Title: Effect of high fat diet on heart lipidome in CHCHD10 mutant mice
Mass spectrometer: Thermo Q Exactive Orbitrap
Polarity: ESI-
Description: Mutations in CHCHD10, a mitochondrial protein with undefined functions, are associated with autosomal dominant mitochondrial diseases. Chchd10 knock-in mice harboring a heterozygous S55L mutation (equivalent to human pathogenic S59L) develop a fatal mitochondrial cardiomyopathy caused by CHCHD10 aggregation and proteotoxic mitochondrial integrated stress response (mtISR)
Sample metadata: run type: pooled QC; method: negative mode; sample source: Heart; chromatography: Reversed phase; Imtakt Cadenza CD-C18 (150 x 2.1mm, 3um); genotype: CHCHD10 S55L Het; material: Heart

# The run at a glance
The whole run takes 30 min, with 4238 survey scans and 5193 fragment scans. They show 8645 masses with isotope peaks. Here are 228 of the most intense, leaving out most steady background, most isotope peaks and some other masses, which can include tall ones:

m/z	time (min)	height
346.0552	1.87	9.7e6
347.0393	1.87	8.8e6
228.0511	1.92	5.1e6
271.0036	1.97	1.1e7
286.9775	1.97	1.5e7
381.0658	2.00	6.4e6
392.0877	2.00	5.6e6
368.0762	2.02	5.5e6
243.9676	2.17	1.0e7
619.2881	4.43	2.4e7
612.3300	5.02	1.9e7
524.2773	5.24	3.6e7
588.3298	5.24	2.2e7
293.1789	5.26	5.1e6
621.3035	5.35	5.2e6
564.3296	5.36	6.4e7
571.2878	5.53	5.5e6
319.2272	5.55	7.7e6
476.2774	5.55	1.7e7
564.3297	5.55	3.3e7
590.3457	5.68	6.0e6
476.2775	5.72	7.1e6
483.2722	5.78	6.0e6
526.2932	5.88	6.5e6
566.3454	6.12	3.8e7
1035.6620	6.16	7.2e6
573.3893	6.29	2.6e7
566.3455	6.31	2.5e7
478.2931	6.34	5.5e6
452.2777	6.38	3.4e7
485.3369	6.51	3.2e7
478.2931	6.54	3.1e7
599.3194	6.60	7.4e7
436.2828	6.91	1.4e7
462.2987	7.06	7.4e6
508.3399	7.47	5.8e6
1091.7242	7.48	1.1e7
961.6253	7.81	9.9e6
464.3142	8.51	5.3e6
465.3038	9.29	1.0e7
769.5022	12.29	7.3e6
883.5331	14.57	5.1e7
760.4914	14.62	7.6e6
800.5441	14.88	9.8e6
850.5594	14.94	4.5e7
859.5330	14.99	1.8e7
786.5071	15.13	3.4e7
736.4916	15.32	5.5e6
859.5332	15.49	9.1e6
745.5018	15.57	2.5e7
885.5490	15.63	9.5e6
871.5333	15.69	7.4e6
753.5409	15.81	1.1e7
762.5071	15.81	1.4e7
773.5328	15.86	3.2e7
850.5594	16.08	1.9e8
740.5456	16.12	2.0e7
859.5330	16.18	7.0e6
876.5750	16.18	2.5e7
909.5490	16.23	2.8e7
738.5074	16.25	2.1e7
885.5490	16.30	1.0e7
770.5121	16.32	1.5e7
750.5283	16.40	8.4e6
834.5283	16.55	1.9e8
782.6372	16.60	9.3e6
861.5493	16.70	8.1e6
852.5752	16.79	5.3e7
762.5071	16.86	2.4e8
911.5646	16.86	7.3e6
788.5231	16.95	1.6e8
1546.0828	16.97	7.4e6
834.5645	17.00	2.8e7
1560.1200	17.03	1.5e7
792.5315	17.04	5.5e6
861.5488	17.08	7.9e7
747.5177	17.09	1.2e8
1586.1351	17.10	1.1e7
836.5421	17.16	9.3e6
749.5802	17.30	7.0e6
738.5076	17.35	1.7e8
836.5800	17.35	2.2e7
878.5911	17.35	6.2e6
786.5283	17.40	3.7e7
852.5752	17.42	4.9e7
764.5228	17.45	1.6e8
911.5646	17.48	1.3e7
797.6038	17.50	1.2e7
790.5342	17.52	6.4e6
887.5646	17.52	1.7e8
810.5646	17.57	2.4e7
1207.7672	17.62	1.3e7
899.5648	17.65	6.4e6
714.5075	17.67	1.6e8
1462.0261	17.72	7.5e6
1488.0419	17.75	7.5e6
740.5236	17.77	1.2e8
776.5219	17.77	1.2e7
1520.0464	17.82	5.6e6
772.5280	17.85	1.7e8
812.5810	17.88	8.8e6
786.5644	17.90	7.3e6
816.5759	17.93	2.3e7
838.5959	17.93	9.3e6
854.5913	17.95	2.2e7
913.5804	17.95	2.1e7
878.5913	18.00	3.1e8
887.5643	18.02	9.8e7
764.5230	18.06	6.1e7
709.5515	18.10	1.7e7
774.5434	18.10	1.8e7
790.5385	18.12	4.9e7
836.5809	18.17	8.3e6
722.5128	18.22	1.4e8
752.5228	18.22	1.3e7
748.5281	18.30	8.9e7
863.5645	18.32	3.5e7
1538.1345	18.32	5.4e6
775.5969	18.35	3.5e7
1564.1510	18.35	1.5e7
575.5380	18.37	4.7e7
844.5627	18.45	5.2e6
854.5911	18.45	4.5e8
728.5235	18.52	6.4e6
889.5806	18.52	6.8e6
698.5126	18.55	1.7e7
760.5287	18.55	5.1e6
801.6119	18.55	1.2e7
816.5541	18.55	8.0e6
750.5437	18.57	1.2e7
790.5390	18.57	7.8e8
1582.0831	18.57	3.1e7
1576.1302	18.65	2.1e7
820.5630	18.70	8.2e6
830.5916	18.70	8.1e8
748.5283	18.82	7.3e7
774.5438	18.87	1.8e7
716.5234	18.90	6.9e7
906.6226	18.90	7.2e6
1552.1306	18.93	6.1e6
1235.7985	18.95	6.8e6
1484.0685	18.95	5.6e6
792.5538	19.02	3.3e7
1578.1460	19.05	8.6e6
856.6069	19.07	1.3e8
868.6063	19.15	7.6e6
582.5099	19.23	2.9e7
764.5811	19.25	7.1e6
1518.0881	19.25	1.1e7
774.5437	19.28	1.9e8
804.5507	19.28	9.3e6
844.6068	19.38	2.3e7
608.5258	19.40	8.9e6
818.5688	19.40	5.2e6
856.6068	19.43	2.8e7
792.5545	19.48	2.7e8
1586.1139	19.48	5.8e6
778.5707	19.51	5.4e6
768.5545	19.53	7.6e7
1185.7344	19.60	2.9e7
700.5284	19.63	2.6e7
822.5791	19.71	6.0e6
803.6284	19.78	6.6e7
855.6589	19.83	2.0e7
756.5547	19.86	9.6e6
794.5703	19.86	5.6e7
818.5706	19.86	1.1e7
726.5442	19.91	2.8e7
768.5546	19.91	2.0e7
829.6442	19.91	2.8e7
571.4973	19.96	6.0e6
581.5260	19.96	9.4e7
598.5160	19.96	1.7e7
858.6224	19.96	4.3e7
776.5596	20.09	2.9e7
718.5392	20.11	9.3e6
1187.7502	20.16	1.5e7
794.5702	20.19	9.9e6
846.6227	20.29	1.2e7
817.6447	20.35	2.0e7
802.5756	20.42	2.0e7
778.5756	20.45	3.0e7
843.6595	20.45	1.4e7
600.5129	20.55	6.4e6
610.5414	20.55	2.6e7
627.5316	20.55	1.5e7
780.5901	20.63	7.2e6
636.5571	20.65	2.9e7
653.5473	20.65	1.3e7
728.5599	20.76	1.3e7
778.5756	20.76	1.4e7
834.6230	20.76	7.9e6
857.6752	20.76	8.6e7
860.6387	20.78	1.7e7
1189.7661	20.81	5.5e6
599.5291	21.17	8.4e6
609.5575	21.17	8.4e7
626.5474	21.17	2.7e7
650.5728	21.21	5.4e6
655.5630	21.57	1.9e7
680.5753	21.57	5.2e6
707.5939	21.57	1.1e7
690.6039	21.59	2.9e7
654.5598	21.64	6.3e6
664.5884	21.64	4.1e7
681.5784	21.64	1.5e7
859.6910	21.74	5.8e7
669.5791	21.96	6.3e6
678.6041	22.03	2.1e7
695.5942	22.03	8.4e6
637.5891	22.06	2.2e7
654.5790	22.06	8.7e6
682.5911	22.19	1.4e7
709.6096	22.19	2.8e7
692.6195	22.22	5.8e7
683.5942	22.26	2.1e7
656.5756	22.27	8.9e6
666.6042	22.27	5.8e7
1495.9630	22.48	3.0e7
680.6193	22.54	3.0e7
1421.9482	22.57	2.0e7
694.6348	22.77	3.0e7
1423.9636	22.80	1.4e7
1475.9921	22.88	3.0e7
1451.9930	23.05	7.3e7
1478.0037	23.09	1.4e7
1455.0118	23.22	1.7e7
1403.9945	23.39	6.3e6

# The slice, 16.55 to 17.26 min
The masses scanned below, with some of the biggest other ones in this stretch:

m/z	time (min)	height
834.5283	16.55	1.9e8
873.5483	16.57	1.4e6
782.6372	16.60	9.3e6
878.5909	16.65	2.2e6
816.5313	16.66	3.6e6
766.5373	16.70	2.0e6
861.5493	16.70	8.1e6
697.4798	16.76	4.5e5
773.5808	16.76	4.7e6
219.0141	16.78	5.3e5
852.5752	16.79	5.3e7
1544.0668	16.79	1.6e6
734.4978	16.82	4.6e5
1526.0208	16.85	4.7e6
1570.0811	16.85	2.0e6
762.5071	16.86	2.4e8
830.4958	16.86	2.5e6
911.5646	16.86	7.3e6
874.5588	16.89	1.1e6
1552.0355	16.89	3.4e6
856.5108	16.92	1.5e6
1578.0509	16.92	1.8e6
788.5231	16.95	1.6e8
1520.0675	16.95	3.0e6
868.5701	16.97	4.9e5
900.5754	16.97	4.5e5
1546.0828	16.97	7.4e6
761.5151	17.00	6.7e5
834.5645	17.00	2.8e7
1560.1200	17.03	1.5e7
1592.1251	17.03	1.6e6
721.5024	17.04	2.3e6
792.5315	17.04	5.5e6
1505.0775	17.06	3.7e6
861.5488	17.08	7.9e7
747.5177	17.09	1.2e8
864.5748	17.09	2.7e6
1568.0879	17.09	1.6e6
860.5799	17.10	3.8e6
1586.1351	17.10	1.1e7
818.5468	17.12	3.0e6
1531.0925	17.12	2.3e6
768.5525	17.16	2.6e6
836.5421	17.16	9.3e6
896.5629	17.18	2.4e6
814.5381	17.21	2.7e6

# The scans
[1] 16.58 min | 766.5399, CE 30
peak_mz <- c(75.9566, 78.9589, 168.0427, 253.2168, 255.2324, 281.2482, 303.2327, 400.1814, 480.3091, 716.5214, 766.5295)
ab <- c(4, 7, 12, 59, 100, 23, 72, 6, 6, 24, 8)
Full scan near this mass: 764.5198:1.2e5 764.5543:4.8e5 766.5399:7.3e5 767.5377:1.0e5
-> Ion C43H77NO8P-, likely [M-H]- of C43H78NO8P; structure open.
Structure candidates for C43H78NO8P [M-H]-, most likely first:
CCCCCC=CCC=CCC=CCC=CCCCC(=O)OC(COC(=O)CCCCCCCCCCCCCCC)COP(=O)(O)OCCN(C)C (0.17)
CCC=CCC=CCC=CCC=CCCCCCCC(=O)OCC(COP(=O)(O)OCCN(C)C)OC(=O)CCCCCCCCCCCCCCC (0.06)
none of these (0.77)
Annotated peaks:
78.9589 = O3P-
168.0427 = C4H11NO4P-
253.2168 = C16H29O2-
255.2324 = C16H31O2-
281.2482 = C18H33O2-
303.2327 = C20H31O2-
480.3091 = C23H47NO7P-
716.5214 = C39H75NO8P-

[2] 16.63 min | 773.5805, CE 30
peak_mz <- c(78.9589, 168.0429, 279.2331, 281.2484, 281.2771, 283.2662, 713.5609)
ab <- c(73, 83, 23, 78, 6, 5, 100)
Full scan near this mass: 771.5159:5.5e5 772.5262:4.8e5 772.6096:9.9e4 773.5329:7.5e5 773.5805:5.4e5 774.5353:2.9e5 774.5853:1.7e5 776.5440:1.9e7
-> Ion C42H82N2O8P-, likely [M+HCOO]- of C41H81N2O6P; structure open.
Annotated peaks:
78.9589 = O3P-
168.0429 = C4H11NO4P-
279.2331 = C18H31O2-
281.2484 = C18H33O2-
713.5609 = C40H78N2O6P-

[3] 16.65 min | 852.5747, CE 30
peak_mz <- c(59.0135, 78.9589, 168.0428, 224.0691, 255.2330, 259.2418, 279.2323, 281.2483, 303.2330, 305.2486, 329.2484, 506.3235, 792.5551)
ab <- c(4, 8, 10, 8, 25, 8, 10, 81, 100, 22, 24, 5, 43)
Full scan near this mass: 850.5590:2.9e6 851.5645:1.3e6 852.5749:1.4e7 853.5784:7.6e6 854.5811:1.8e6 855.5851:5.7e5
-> Fragments are those of a phosphatidylcholine. Mass fits PC 18:1_20:4, C46H82NO8P, as [M+HCOO]-.
Annotated peaks:
59.0135 = C2H3O2-
78.9589 = O3P-
168.0428 = C4H11NO4P-
224.0691 = C7H15NO5P-
255.2330 = C16H31O2-
279.2323 = C18H31O2-
281.2483 = C18H33O2-
303.2330 = C20H31O2-
305.2486 = C20H33O2-
329.2484 = C22H33O2-
506.3235 = C25H49NO7P-
792.5551 = C45H79NO8P-

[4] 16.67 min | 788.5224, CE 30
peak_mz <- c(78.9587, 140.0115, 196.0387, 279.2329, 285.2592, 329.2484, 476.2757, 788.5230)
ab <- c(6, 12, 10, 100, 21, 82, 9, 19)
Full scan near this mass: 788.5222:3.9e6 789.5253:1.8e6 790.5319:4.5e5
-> Level 3: PE 18:2_22:5 | C45H76NO8P | [M-H]-.
Annotated peaks:
78.9587 = O3P-
140.0115 = C2H7NO4P-
196.0387 = C5H11NO5P-
279.2329 = C18H31O2-
285.2592 = C21H33-
329.2484 = C22H33O2-
788.5230 = C45H75NO8P- precursor

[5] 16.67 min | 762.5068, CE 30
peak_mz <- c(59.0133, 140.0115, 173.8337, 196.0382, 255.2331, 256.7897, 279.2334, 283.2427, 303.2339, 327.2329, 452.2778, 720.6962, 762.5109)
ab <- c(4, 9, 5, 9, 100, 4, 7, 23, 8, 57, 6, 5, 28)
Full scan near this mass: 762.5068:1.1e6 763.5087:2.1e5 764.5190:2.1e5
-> Fragments are those of a phosphatidylethanolamine. Mass fits PE 16:0_22:6, C43H74NO8P, as [M-H]-.
Annotated peaks:
59.0133 = C2H3O2-
140.0115 = C2H7NO4P-
196.0382 = C5H11NO5P-
255.2331 = C16H31O2-
279.2334 = C18H31O2-
283.2427 = C21H31-
327.2329 = C22H31O2-
452.2778 = C21H43NO7P-
762.5109 = C43H73NO8P- precursor

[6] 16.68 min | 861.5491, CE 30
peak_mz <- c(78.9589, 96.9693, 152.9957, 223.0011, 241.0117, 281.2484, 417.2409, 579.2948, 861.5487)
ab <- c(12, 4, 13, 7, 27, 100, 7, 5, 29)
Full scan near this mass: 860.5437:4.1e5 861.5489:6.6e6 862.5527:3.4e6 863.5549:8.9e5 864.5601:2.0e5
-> Level 3: PI 18:1_18:1 | C45H83O13P | [M-H]-.
Annotated peaks:
78.9589 = O3P-
96.9693 = H2O4P-
152.9957 = C3H6O5P-
223.0011 = C6H8O7P-
241.0117 = C6H10O8P-
281.2484 = C18H33O2-
417.2409 = C21H38O6P-
579.2948 = C27H48O11P-
861.5487 = C45H82O13P- precursor

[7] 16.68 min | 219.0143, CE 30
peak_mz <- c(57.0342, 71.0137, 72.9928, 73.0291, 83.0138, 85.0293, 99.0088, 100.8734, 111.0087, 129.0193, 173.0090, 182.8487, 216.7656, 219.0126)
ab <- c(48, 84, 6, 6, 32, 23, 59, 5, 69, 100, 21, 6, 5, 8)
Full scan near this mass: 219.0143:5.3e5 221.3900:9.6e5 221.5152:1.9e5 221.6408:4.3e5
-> The ion is C7H7O8-.
Annotated peaks:
57.0342 = C3H5O-
71.0137 = C3H3O2-
72.9928 = C2HO3-
73.0291 = C3H5O2-
83.0138 = C4H3O2-
85.0293 = C4H5O2-
99.0088 = C4H3O3-
111.0087 = C5H3O3-
129.0193 = C5H5O4-
173.0090 = C6H5O6-
219.0126 = C7H7O8- precursor

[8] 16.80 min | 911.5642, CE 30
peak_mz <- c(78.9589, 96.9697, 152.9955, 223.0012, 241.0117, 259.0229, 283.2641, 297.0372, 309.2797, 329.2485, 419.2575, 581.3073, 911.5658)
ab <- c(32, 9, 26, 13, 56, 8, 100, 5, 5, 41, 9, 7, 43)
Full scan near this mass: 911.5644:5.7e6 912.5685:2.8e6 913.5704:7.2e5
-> Lipid: PI 18:0_22:5 (C49H85O13P, [M-H]-).
Annotated peaks:
78.9589 = O3P-
96.9697 = H2O4P-
152.9955 = C3H6O5P-
223.0012 = C6H8O7P-
241.0117 = C6H10O8P-
259.0229 = C6H12O9P-
283.2641 = C18H35O2-
297.0372 = C9H14O9P-
309.2797 = C20H37O2-
329.2485 = C22H33O2-
581.3073 = C27H50O11P-
911.5658 = C49H84O13P- precursor

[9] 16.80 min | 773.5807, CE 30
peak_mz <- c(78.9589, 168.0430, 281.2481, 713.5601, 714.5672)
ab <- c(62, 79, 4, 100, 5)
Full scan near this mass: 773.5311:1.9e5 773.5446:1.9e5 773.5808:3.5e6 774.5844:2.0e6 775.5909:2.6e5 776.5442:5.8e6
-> Level 3: SM 36:2;O2 | C41H81N2O6P | [M+HCOO]-.
Annotated peaks:
78.9589 = O3P-
168.0430 = C4H11NO4P-
281.2481 = C18H33O2-
713.5601 = C40H78N2O6P-

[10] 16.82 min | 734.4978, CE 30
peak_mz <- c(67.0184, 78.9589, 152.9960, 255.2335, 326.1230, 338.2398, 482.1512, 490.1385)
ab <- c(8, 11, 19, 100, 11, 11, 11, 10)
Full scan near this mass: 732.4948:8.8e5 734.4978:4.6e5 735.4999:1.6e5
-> Ion C38H73NO10P-, likely [M-H]- of C38H74NO10P; structure open. Likely class: Glycerophospholipids.
Annotated peaks:
67.0184 = C4H3O-
78.9589 = O3P-
152.9960 = C3H6O5P-
255.2335 = C16H31O2-

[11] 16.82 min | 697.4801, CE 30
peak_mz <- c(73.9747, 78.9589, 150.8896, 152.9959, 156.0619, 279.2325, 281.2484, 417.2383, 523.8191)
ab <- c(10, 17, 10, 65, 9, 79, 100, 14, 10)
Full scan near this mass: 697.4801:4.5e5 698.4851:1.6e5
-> Lipid: PA 18:1_18:2 (C39H71O8P, [M-H]-).
Annotated peaks:
78.9589 = O3P-
152.9959 = C3H6O5P-
279.2325 = C18H31O2-
281.2484 = C18H33O2-

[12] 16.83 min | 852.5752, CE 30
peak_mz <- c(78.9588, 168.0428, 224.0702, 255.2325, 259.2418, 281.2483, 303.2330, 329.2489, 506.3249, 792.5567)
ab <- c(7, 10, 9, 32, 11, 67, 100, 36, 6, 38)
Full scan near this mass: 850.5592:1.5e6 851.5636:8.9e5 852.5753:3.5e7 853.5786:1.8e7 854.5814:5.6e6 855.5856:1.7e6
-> Lipid: PC 38:5 (C46H82NO8P, [M+HCOO]-).
Annotated peaks:
78.9588 = O3P-
168.0428 = C4H11NO4P-
255.2325 = C16H31O2-
281.2483 = C18H33O2-
303.2330 = C20H31O2-
329.2489 = C22H33O2-
506.3249 = C25H49NO7P-
792.5567 = C45H79NO8P-

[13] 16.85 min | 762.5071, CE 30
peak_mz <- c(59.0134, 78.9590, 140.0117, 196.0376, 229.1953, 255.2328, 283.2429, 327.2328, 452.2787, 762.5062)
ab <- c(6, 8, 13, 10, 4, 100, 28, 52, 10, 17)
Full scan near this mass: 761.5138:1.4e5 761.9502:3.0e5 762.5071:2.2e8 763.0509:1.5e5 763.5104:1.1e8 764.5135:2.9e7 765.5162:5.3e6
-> Fragments are those of a phosphatidylethanolamine. Mass fits PE 16:0_22:6, C43H74NO8P, as [M-H]-.
Annotated peaks:
59.0134 = C2H3O2-
78.9590 = O3P-
140.0117 = C2H7NO4P-
196.0376 = C5H11NO5P-
229.1953 = C17H25-
255.2328 = C16H31O2-
283.2429 = C21H31-
327.2328 = C22H31O2-
452.2787 = C21H43NO7P-
762.5062 = C43H73NO8P- precursor

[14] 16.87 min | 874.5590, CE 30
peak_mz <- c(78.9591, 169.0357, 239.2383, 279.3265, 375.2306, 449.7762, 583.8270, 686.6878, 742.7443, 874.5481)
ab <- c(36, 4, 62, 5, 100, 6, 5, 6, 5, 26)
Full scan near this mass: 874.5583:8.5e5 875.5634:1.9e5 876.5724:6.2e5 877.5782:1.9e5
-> The ion is C47H82NNaO10P-. Another ion of the same compound would help confirm this.
Annotated peaks:
78.9591 = O3P-
169.0357 = C4H9O7-
239.2383 = C16H31O-
874.5481 = C47H82NNaO10P- precursor

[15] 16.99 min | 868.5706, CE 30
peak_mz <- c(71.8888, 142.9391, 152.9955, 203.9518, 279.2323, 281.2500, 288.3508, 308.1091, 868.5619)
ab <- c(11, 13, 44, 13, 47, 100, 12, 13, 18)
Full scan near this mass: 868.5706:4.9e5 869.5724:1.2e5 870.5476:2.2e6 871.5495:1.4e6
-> Ion formula probably C47H83NO11P-.

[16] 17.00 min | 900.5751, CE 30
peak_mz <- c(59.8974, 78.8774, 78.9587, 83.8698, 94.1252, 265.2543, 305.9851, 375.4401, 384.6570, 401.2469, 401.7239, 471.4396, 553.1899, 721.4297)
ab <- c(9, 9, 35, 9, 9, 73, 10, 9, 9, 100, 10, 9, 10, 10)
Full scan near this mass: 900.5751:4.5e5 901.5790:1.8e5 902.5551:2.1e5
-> The ion is C49H84NNaO10P-. Another ion of the same compound would help confirm this.
Annotated peaks:
78.9587 = O3P-
265.2543 = C18H33O-

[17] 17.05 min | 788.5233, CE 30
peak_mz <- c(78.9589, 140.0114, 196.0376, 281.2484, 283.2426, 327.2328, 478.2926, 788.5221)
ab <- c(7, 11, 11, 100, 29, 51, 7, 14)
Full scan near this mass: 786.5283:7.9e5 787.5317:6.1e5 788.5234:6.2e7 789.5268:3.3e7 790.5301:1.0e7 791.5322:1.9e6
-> Fragments are those of a phosphatidylethanolamine. Mass fits PE 18:1_22:6, C45H76NO8P, as [M-H]-.
Annotated peaks:
78.9589 = O3P-
140.0114 = C2H7NO4P-
196.0376 = C5H11NO5P-
281.2484 = C18H33O2-
283.2426 = C21H31-
327.2328 = C22H31O2-
478.2926 = C23H45NO7P-
788.5221 = C45H75NO8P- precursor

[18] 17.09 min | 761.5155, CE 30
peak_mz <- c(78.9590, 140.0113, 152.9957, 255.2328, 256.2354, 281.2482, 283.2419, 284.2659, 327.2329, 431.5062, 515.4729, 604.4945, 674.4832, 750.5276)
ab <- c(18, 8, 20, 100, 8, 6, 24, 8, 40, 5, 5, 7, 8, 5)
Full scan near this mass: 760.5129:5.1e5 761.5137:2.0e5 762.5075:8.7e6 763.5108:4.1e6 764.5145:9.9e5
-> Likely the lipid PS 34:1 (C40H76NO10P, [M-H]-). What was isolated is the M+1 isotope of that ion.

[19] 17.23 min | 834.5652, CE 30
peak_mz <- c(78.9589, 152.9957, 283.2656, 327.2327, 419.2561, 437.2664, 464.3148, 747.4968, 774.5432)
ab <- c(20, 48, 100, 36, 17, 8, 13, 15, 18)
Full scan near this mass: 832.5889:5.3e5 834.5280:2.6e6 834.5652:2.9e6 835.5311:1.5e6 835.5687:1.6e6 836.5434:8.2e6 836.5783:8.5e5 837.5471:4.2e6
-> The ion is C47H81NO9P-.
Annotated peaks:
78.9589 = O3P-
152.9957 = C3H6O5P-
327.2327 = C22H31O2-
419.2561 = C21H40O6P-
437.2664 = C21H42O7P-
464.3148 = C23H47NO6P-
747.4968 = C43H72O8P-
774.5432 = C45H77NO7P-

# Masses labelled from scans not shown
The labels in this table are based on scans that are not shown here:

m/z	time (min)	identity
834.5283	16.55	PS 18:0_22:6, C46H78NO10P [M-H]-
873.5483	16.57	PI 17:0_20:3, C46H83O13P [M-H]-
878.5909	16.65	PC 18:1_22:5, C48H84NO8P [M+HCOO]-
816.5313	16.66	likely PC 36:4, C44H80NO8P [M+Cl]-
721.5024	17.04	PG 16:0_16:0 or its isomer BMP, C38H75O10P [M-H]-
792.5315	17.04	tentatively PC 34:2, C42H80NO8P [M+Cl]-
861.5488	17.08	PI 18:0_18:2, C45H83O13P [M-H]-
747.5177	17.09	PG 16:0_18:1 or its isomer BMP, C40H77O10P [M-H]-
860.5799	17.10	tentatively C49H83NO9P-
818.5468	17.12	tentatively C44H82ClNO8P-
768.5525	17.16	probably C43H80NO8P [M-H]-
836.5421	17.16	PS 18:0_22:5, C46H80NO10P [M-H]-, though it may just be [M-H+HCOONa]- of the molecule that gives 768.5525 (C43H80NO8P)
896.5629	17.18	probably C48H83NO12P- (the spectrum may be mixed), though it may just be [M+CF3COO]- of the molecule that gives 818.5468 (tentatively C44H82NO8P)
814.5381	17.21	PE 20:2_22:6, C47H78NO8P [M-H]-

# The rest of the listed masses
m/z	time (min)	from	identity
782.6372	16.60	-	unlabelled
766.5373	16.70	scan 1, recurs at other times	probably C43H78NO8P [M-H]- (perhaps background, or a peak's tail)
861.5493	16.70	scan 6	PI 18:1_18:1, C45H83O13P [M-H]-
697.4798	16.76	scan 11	PA 18:1_18:2, C39H71O8P [M-H]-
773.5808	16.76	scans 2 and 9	SM 36:2;O2, C41H81N2O6P [M+HCOO]-
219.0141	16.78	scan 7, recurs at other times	C7H7O8- (perhaps background, or a peak's tail)
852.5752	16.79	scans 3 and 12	PC 18:1_20:4, C46H82NO8P [M+HCOO]-
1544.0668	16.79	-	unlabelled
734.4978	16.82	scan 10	probably C38H74NO10P [M-H]-
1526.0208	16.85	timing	probably [2M-H]- of the molecule that gives 762.5071 (PE 16:0_22:6)
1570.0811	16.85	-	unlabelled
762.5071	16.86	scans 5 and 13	PE 16:0_22:6, C43H74NO8P [M-H]-
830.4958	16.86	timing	probably [M-H+HCOONa]- of the molecule that gives 762.5071 (PE 16:0_22:6)
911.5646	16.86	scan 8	PI 18:0_22:5, C49H85O13P [M-H]-
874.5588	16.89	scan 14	probably C47H82NNaO10P-
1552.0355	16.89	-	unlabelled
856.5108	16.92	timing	probably [M-H+HCOONa]- of the molecule that gives 788.5231 (PE 18:2_22:5)
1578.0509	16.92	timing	probably [2M-H]- of the molecule that gives 788.5231 (PE 18:2_22:5)
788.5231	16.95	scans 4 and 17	PE 18:2_22:5, C45H76NO8P [M-H]-
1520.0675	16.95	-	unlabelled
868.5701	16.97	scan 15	tentatively C47H83NO11P-
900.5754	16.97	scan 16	probably C49H84NNaO10P-
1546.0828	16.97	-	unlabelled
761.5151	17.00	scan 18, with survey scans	probably an isotope peak of 760.5138
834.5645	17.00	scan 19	C47H81NO9P-
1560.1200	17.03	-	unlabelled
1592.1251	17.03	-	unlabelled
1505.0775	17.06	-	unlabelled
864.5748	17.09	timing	probably [M-H+CH3COONa]- of the molecule that gives 818.5468 (tentatively C44H82NO8P)
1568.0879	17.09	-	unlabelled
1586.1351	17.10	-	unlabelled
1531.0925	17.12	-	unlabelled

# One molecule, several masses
- At 16.86 min, 3 masses probably come from one molecule, PE 16:0_22:6 (C43H74NO8P): 762.5071 [M-H]-, 830.4958 [M-H+HCOONa]- and 1526.0208 [2M-H]-.
- At 16.95 min, 3 masses probably come from one molecule, PE 18:2_22:5 (C45H76NO8P): 788.5231 [M-H]-, 856.5108 [M-H+HCOONa]- and 1578.0509 [2M-H]-.
- At 17.12 min, 2 masses probably come from one molecule, C44H82NO8P: 818.5468 [M+Cl]- and 864.5748 [M-H+CH3COONa]-.